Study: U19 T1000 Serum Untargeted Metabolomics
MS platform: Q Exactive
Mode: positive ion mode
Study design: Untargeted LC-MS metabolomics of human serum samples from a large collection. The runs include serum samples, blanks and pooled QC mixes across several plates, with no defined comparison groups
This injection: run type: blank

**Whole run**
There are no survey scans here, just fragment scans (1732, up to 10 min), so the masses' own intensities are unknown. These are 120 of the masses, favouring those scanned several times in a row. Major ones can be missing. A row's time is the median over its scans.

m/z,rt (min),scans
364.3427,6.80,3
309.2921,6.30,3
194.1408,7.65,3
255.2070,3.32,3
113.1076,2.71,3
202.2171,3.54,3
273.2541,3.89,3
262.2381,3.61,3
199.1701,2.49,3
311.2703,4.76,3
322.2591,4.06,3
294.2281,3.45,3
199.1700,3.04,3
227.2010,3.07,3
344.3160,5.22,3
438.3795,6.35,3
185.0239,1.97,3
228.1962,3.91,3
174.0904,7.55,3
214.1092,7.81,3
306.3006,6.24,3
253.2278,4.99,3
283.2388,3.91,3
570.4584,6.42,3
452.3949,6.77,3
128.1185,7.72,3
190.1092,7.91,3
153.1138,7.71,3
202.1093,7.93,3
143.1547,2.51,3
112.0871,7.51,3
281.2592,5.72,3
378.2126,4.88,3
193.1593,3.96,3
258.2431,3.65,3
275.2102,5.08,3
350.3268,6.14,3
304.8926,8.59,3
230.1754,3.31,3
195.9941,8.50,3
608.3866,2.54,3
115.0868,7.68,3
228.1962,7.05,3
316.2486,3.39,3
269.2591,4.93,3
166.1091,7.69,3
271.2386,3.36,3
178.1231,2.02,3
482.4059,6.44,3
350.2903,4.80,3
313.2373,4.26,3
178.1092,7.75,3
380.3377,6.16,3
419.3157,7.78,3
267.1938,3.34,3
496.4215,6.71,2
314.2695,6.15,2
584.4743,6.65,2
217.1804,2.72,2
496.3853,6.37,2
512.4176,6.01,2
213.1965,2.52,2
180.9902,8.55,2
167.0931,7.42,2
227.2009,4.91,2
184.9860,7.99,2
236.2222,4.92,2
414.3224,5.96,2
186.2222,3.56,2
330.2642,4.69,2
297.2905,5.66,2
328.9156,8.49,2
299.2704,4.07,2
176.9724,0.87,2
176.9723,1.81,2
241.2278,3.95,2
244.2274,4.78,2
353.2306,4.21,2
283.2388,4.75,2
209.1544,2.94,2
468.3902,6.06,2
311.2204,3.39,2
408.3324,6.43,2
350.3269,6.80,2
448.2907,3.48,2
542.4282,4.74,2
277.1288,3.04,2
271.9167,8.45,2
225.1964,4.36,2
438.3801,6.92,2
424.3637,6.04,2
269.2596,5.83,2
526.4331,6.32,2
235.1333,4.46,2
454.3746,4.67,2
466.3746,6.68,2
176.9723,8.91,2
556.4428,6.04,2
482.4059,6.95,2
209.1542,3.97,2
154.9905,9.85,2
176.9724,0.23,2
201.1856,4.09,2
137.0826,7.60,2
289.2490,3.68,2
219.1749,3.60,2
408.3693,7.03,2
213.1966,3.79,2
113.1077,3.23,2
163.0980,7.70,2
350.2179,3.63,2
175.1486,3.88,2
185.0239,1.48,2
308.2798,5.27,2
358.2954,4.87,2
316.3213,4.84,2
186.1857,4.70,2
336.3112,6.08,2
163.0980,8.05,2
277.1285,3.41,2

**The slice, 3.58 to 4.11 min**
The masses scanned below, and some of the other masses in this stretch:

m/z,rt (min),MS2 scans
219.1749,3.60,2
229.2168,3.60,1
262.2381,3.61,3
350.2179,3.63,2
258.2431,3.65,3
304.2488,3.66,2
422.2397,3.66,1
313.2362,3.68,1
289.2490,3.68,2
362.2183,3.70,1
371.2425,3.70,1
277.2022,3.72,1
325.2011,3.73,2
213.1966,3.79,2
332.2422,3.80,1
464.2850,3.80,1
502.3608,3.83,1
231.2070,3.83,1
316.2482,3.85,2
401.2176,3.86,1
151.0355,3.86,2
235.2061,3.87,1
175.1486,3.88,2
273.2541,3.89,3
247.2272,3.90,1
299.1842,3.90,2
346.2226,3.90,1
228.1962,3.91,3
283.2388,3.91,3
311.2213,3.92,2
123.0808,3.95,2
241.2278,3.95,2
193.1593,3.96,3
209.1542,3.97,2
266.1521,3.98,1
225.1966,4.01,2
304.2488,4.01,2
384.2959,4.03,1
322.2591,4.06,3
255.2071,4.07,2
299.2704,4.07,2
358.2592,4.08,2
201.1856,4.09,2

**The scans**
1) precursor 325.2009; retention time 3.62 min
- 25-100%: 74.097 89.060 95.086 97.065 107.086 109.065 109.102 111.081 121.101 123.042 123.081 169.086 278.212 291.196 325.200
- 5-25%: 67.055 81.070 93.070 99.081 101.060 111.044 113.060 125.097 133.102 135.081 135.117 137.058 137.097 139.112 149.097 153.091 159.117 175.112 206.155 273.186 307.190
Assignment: Tentative composition C18H29O5+.
Annotated peaks: m/z 67.055 C5H7+; m/z 81.070 C6H9+; m/z 93.070 C7H9+; m/z 95.086 C7H11+; m/z 97.065 C6H9O+; m/z 99.081 C6H11O+; m/z 101.060 C5H9O2+; m/z 107.086 C8H11+; m/z 109.065 C7H9O+; m/z 109.102 C8H13+; m/z 111.044 C6H7O2+; m/z 111.081 C7H11O+; m/z 113.060 C6H9O2+; m/z 123.081 C8H11O+; m/z 125.097 C8H13O+; m/z 133.102 C10H13+; m/z 135.081 C9H11O+; m/z 135.117 C10H15+; m/z 137.097 C9H13O+; m/z 139.112 C9H15O+; m/z 149.097 C10H13O+; m/z 153.091 C9H13O2+; m/z 159.117 C12H15+; m/z 169.086 C9H13O3+; m/z 175.112 C12H15O+; m/z 307.190 C18H27O4+ (loss of H2O); m/z 325.200 C18H29O5+ (precursor)

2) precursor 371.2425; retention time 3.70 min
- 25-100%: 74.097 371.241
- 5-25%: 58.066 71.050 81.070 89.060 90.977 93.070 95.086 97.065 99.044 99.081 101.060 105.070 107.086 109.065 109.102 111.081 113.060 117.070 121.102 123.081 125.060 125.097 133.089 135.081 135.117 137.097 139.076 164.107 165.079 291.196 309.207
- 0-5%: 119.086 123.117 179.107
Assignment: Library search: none. No formula scored well. Fragments with one fitting formula: 164.107 C10H14NO+, 137.097 C9H13O+, 135.117 C10H15+, 135.081 C9H11O+, 125.097 C8H13O+, 125.060 C7H9O2+, 123.081 C8H11O+, 119.086 C9H11+, 117.070 C9H9+, 113.060 C6H9O2+, 111.081 C7H11O+, 109.102 C8H13+, 109.065 C7H9O+, 107.086 C8H11+, 105.070 C8H9+, 101.060 C5H9O2+, 99.081 C6H11O+, 99.044 C5H7O2+, 97.065 C6H9O+, 95.086 C7H11+, 93.070 C7H9+, 89.060 C4H9O2+, 81.070 C6H9+, 74.097 C4H12N+, 71.050 C4H7O+, 58.066 C3H8N+.

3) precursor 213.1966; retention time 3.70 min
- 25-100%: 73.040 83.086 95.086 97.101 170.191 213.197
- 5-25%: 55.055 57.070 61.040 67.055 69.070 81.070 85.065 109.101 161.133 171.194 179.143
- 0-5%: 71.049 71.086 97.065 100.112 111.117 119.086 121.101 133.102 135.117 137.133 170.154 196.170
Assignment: Tentative composition C12H25N2O+.
Annotated peaks: m/z 55.055 C4H7+; m/z 57.070 C4H9+; m/z 67.055 C5H7+; m/z 69.070 C5H9+; m/z 73.040 C2H5N2O+; m/z 81.070 C6H9+; m/z 83.086 C6H11+; m/z 85.065 C5H9O+; m/z 95.086 C7H11+; m/z 97.101 C7H13+; m/z 109.101 C8H13+; m/z 111.117 C8H15+; m/z 170.154 C10H20NO+ (loss of C2H5N); m/z 170.191 C11H24N+ (loss of HNCO); m/z 213.197 C12H25N2O+ (precursor)

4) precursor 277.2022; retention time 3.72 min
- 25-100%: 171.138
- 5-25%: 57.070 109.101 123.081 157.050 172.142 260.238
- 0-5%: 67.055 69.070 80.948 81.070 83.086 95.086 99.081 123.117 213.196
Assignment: [M+H]+ of C14H28O5; best candidate, uncertain: 2-[2-(2-hydroxyethoxy)ethoxy]ethyl octanoate, CCCCCCCC(=O)OCCOCCOCCO. Likely class: Fatty Acyls.
Structure candidates for C14H28O5 [M+H]+, most likely first: 2-[2-(2-hydroxyethoxy)ethoxy]ethyl octanoate, CCCCCCCC(=O)OCCOCCOCCO: 59%; not listed: 41%
Annotated peaks: m/z 57.070 C4H9+; m/z 69.070 C5H9+; m/z 83.086 C6H11+; m/z 95.086 C7H11+; m/z 109.101 C8H13+; m/z 123.081 C8H11O+; m/z 171.138 C10H19O2+

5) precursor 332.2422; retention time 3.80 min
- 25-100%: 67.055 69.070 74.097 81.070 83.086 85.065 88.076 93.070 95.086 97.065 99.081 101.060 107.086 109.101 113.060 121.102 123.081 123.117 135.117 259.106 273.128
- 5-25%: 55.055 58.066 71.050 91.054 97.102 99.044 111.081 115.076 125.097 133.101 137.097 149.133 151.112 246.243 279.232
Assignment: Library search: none. No formula scored well. Neutral losses: C3H2O3 to 246.243. Fragments with one fitting formula: 149.133 C11H17+, 135.117 C10H15+, 133.101 C10H13+, 125.097 C8H13O+, 123.081 C8H11O+, 115.076 C6H11O2+, 113.060 C6H9O2+, 111.081 C7H11O+, 109.101 C8H13+, 107.086 C8H11+, 101.060 C5H9O2+, 99.081 C6H11O+, 99.044 C5H7O2+, 97.102 C7H13+, 97.065 C6H9O+, 95.086 C7H11+, 93.070 C7H9+, 91.054 C7H7+, 88.076 C4H10NO+, 85.065 C5H9O+, 83.086 C6H11+, 81.070 C6H9+, 74.097 C4H12N+, 71.050 C4H7O+, 69.070 C5H9+, 67.055 C5H7+, 58.066 C3H8N+, 55.055 C4H7+.

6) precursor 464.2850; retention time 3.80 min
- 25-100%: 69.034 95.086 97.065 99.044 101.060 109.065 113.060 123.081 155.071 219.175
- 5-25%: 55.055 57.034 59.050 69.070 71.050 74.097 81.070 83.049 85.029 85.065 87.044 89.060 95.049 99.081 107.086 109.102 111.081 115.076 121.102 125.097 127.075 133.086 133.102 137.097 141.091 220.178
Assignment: Likely formula C22H38O9 ([M+NH4]+, ion C22H42NO9+).
Annotated peaks: m/z 55.055 C4H7+; m/z 57.034 C3H5O+; m/z 59.050 C3H7O+; m/z 69.034 C4H5O+; m/z 69.070 C5H9+; m/z 71.050 C4H7O+; m/z 81.070 C6H9+; m/z 83.049 C5H7O+; m/z 85.029 C4H5O2+; m/z 85.065 C5H9O+; m/z 87.044 C4H7O2+; m/z 89.060 C4H9O2+; m/z 95.049 C6H7O+; m/z 95.086 C7H11+; m/z 97.065 C6H9O+; m/z 99.044 C5H7O2+; m/z 99.081 C6H11O+; m/z 101.060 C5H9O2+; m/z 107.086 C8H11+; m/z 109.065 C7H9O+; m/z 109.102 C8H13+; m/z 111.081 C7H11O+; m/z 113.060 C6H9O2+; m/z 115.076 C6H11O2+; m/z 123.081 C8H11O+; m/z 125.097 C8H13O+; m/z 127.075 C7H11O2+; m/z 133.086 C6H13O3+; m/z 133.102 C10H13+; m/z 137.097 C9H13O+; m/z 141.091 C8H13O2+; m/z 155.071 C8H11O3+; m/z 219.175 C15H23O+

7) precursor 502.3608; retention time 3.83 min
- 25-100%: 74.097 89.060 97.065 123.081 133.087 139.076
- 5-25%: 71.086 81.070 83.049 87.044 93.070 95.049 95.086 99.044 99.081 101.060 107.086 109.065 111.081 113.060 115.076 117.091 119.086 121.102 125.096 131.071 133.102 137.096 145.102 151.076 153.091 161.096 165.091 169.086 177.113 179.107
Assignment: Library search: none. No formula scored well. Fragments with one fitting formula: 169.086 C9H13O3+, 153.091 C9H13O2+, 151.076 C9H11O2+, 145.102 C11H13+, 139.076 C8H11O2+, 137.096 C9H13O+, 133.087 C6H13O3+, 131.071 C6H11O3+, 125.096 C8H13O+, 123.081 C8H11O+, 119.086 C9H11+, 117.091 C6H13O2+, 115.076 C6H11O2+, 113.060 C6H9O2+, 111.081 C7H11O+, 109.065 C7H9O+, 107.086 C8H11+, 101.060 C5H9O2+, 99.081 C6H11O+, 99.044 C5H7O2+, 97.065 C6H9O+, 95.086 C7H11+, 95.049 C6H7O+, 93.070 C7H9+, 89.060 C4H9O2+, 87.044 C4H7O2+, 83.049 C5H7O+, 81.070 C6H9+, 74.097 C4H12N+, 71.086 C5H11+.

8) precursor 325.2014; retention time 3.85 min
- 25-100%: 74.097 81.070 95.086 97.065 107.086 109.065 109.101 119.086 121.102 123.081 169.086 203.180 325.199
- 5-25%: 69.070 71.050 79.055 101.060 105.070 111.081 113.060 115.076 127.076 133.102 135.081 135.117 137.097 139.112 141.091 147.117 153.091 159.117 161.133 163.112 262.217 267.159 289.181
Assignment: The ion is C18H29O5+.
Annotated peaks: m/z 69.070 C5H9+; m/z 71.050 C4H7O+; m/z 79.055 C6H7+; m/z 81.070 C6H9+; m/z 95.086 C7H11+; m/z 97.065 C6H9O+; m/z 101.060 C5H9O2+; m/z 105.070 C8H9+; m/z 107.086 C8H11+; m/z 109.065 C7H9O+; m/z 109.101 C8H13+; m/z 111.081 C7H11O+; m/z 113.060 C6H9O2+; m/z 115.076 C6H11O2+; m/z 119.086 C9H11+; m/z 123.081 C8H11O+; m/z 127.076 C7H11O2+; m/z 133.102 C10H13+; m/z 135.081 C9H11O+; m/z 135.117 C10H15+; m/z 137.097 C9H13O+; m/z 139.112 C9H15O+; m/z 141.091 C8H13O2+; m/z 147.117 C11H15+; m/z 153.091 C9H13O2+; m/z 159.117 C12H15+; m/z 161.133 C12H17+; m/z 163.112 C11H15O+; m/z 169.086 C9H13O3+; m/z 203.180 C15H23+; m/z 267.159 C15H23O4+ (loss of C3H6O); m/z 289.181 C18H25O3+ (loss of 2 H2O); m/z 325.199 C18H29O5+ (precursor)

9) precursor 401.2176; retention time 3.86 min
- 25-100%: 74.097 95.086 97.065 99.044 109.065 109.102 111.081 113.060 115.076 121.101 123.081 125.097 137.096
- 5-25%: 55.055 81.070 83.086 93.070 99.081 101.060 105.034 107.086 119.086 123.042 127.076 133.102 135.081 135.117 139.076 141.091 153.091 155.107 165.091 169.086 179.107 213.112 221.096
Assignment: Tentative composition C20H33O8+.
Annotated peaks: m/z 55.055 C4H7+; m/z 81.070 C6H9+; m/z 83.086 C6H11+; m/z 93.070 C7H9+; m/z 95.086 C7H11+; m/z 97.065 C6H9O+; m/z 99.044 C5H7O2+; m/z 99.081 C6H11O+; m/z 101.060 C5H9O2+; m/z 105.034 C7H5O+; m/z 107.086 C8H11+; m/z 109.065 C7H9O+; m/z 109.102 C8H13+; m/z 111.081 C7H11O+; m/z 113.060 C6H9O2+; m/z 115.076 C6H11O2+; m/z 119.086 C9H11+; m/z 123.081 C8H11O+; m/z 125.097 C8H13O+; m/z 127.076 C7H11O2+; m/z 133.102 C10H13+; m/z 135.081 C9H11O+; m/z 135.117 C10H15+; m/z 137.096 C9H13O+; m/z 139.076 C8H11O2+; m/z 141.091 C8H13O2+; m/z 153.091 C9H13O2+; m/z 155.107 C9H15O2+; m/z 165.091 C10H13O2+; m/z 169.086 C9H13O3+; m/z 179.107 C11H15O2+; m/z 213.112 C11H17O4+

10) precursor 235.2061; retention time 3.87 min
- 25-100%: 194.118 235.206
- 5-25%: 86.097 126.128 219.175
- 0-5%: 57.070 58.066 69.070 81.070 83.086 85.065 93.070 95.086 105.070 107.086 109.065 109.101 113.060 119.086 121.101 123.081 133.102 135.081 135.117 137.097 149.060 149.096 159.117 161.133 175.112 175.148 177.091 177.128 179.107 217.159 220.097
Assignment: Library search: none. No formula scored well. Fragments with one fitting formula: 161.133 C12H17+, 149.096 C10H13O+, 137.097 C9H13O+, 135.117 C10H15+, 135.081 C9H11O+, 133.102 C10H13+, 123.081 C8H11O+, 119.086 C9H11+, 109.101 C8H13+, 109.065 C7H9O+, 107.086 C8H11+, 105.070 C8H9+, 95.086 C7H11+, 93.070 C7H9+, 85.065 C5H9O+, 83.086 C6H11+, 81.070 C6H9+, 69.070 C5H9+, 57.070 C4H9+.

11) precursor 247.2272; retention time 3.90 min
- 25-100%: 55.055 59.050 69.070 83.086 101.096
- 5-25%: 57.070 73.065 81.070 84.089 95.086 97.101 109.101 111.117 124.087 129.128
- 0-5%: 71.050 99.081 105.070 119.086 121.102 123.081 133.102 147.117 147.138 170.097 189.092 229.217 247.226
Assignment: Likely formula C14H30O3 ([M+H]+, ion C14H31O3+).
Annotated peaks: m/z 55.055 C4H7+; m/z 57.070 C4H9+; m/z 59.050 C3H7O+; m/z 69.070 C5H9+; m/z 73.065 C4H9O+; m/z 81.070 C6H9+; m/z 83.086 C6H11+; m/z 95.086 C7H11+; m/z 97.101 C7H13+; m/z 101.096 C6H13O+; m/z 109.101 C8H13+; m/z 111.117 C8H15+; m/z 129.128 C8H17O+; m/z 147.138 C8H19O2+; m/z 229.217 C14H29O2+ (loss of H2O); m/z 247.226 C14H31O3+ (precursor)

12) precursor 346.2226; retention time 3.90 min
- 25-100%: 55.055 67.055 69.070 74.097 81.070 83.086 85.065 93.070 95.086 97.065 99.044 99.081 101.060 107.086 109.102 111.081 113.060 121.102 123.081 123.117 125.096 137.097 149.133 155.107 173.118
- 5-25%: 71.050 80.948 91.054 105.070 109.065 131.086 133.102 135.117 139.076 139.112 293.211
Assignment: Tentative composition C17H32NO6+. A better scan would help confirm this.
Annotated peaks: m/z 55.055 C4H7+; m/z 67.055 C5H7+; m/z 69.070 C5H9+; m/z 71.050 C4H7O+; m/z 81.070 C6H9+; m/z 83.086 C6H11+; m/z 85.065 C5H9O+; m/z 91.054 C7H7+; m/z 93.070 C7H9+; m/z 95.086 C7H11+; m/z 97.065 C6H9O+; m/z 99.044 C5H7O2+; m/z 99.081 C6H11O+; m/z 101.060 C5H9O2+; m/z 105.070 C8H9+; m/z 107.086 C8H11+; m/z 109.065 C7H9O+; m/z 109.102 C8H13+; m/z 111.081 C7H11O+; m/z 113.060 C6H9O2+; m/z 123.081 C8H11O+; m/z 125.096 C8H13O+; m/z 131.086 C10H11+; m/z 133.102 C10H13+; m/z 135.117 C10H15+; m/z 137.097 C9H13O+; m/z 139.076 C8H11O2+; m/z 139.112 C9H15O+; m/z 149.133 C11H17+; m/z 155.107 C9H15O2+; m/z 173.118 C9H17O3+

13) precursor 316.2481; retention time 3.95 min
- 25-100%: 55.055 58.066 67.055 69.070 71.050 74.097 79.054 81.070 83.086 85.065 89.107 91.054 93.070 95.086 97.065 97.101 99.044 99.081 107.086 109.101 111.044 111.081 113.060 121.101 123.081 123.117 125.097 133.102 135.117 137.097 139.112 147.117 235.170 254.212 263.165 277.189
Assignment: Tentative composition C17H34NO4+.
Annotated peaks: m/z 55.055 C4H7+; m/z 67.055 C5H7+; m/z 69.070 C5H9+; m/z 71.050 C4H7O+; m/z 79.054 C6H7+; m/z 81.070 C6H9+; m/z 83.086 C6H11+; m/z 85.065 C5H9O+; m/z 91.054 C7H7+; m/z 93.070 C7H9+; m/z 95.086 C7H11+; m/z 97.065 C6H9O+; m/z 97.101 C7H13+; m/z 99.044 C5H7O2+; m/z 99.081 C6H11O+; m/z 107.086 C8H11+; m/z 109.101 C8H13+; m/z 111.044 C6H7O2+; m/z 111.081 C7H11O+; m/z 113.060 C6H9O2+; m/z 123.081 C8H11O+; m/z 125.097 C8H13O+; m/z 133.102 C10H13+; m/z 135.117 C10H15+; m/z 137.097 C9H13O+; m/z 139.112 C9H15O+; m/z 147.117 C11H15+; m/z 235.170 C15H23O2+; m/z 254.212 C15H28NO2+ (loss of C2H6O2)

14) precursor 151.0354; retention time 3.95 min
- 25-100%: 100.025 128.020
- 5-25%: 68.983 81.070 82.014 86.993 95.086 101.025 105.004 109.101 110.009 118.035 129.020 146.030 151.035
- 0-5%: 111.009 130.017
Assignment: Reads as magnesium adduct ion (MgC5H7N2O2+).

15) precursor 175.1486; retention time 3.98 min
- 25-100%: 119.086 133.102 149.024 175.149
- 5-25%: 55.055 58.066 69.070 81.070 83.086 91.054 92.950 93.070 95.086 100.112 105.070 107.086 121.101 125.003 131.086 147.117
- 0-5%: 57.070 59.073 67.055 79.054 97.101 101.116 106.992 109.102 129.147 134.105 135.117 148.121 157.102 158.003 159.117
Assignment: Tentative composition C13H19+. A better scan would help confirm this.
Annotated peaks: m/z 55.055 C4H7+; m/z 57.070 C4H9+; m/z 67.055 C5H7+; m/z 69.070 C5H9+; m/z 79.054 C6H7+ (loss of C7H12); m/z 81.070 C6H9+ (loss of C7H10); m/z 83.086 C6H11+ (loss of C7H8); m/z 91.054 C7H7+ (loss of C6H12); m/z 93.070 C7H9+ (loss of C6H10); m/z 95.086 C7H11+ (loss of C6H8); m/z 105.070 C8H9+ (loss of C5H10); m/z 107.086 C8H11+ (loss of C5H8); m/z 109.102 C8H13+ (loss of C5H6); m/z 119.086 C9H11+ (loss of C4H8); m/z 131.086 C10H11+ (loss of C3H8); m/z 133.102 C10H13+ (loss of C3H6); m/z 135.117 C10H15+ (loss of C3H4); m/z 147.117 C11H15+ (loss of C2H4); m/z 159.117 C12H15+ (loss of CH4); m/z 175.149 C13H19+ (precursor)

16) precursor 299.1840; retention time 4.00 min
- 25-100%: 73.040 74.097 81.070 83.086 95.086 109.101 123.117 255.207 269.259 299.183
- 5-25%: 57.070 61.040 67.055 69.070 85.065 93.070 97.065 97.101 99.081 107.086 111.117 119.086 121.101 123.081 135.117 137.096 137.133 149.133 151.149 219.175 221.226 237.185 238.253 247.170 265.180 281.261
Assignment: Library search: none. No formula scored well. Fragments with one fitting formula: 151.149 C11H19+, 149.133 C11H17+, 137.133 C10H17+, 137.096 C9H13O+, 135.117 C10H15+, 123.081 C8H11O+, 119.086 C9H11+, 111.117 C8H15+, 109.101 C8H13+, 107.086 C8H11+, 99.081 C6H11O+, 97.101 C7H13+, 97.065 C6H9O+, 95.086 C7H11+, 93.070 C7H9+, 85.065 C5H9O+, 83.086 C6H11+, 81.070 C6H9+, 74.097 C4H12N+, 73.040 C2H5N2O+, 69.070 C5H9+, 67.055 C5H7+, 57.070 C4H9+.

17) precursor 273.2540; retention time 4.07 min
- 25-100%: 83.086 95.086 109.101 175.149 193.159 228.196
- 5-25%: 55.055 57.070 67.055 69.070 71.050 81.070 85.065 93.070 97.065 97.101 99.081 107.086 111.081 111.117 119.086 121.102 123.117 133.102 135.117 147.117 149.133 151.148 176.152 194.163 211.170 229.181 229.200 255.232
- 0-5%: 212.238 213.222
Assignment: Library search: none. Tentative formulas, best first: C15H33N2O2+, score 0.22. Neutral losses: C2H7N to 228.196. Fragments with one fitting formula: 151.148 C11H19+, 111.117 C8H15+, 109.101 C8H13+, 99.081 C6H11O+, 97.101 C7H13+, 95.086 C7H11+, 85.065 C5H9O+, 83.086 C6H11+, 81.070 C6H9+, 71.050 C4H7O+, 69.070 C5H9+, 67.055 C5H7+, 57.070 C4H9+, 55.055 C4H7+.

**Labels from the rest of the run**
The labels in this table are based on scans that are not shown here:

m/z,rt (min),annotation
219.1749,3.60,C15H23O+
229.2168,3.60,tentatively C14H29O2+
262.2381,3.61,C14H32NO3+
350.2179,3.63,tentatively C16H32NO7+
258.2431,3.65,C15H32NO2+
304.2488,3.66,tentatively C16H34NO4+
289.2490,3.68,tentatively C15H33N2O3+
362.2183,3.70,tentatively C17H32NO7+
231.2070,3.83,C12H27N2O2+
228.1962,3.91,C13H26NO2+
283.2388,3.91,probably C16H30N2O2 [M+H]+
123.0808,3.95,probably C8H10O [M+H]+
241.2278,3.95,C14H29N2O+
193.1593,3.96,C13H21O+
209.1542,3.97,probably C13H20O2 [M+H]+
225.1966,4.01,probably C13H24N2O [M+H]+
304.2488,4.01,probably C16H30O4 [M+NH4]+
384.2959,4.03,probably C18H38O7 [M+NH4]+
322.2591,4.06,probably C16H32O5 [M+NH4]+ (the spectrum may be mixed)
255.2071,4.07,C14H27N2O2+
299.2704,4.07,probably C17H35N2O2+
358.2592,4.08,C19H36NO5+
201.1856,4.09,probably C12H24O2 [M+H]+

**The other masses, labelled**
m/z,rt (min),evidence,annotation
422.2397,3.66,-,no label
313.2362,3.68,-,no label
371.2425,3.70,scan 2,no label
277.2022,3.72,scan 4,"tentatively 2-[2-(2-hydroxyethoxy)ethoxy]ethyl octanoate, C14H28O5 [M+H]+, usually a lab contaminant"
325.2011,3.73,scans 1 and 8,tentatively C18H29O5+
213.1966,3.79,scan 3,tentatively C12H25N2O+
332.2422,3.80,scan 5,no label
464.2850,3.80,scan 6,probably C22H38O9 [M+NH4]+
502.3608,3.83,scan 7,no label
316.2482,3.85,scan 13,tentatively C17H34NO4+
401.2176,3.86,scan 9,tentatively C20H33O8+
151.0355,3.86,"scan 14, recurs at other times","probably a magnesium adduct ion (perhaps background, or a peak's tail)"
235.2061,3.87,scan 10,no label
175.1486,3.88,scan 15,tentatively C13H19+
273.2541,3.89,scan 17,no label
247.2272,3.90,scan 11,probably C14H30O3 [M+H]+
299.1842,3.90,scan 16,no label
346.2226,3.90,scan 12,tentatively C17H32NO6+
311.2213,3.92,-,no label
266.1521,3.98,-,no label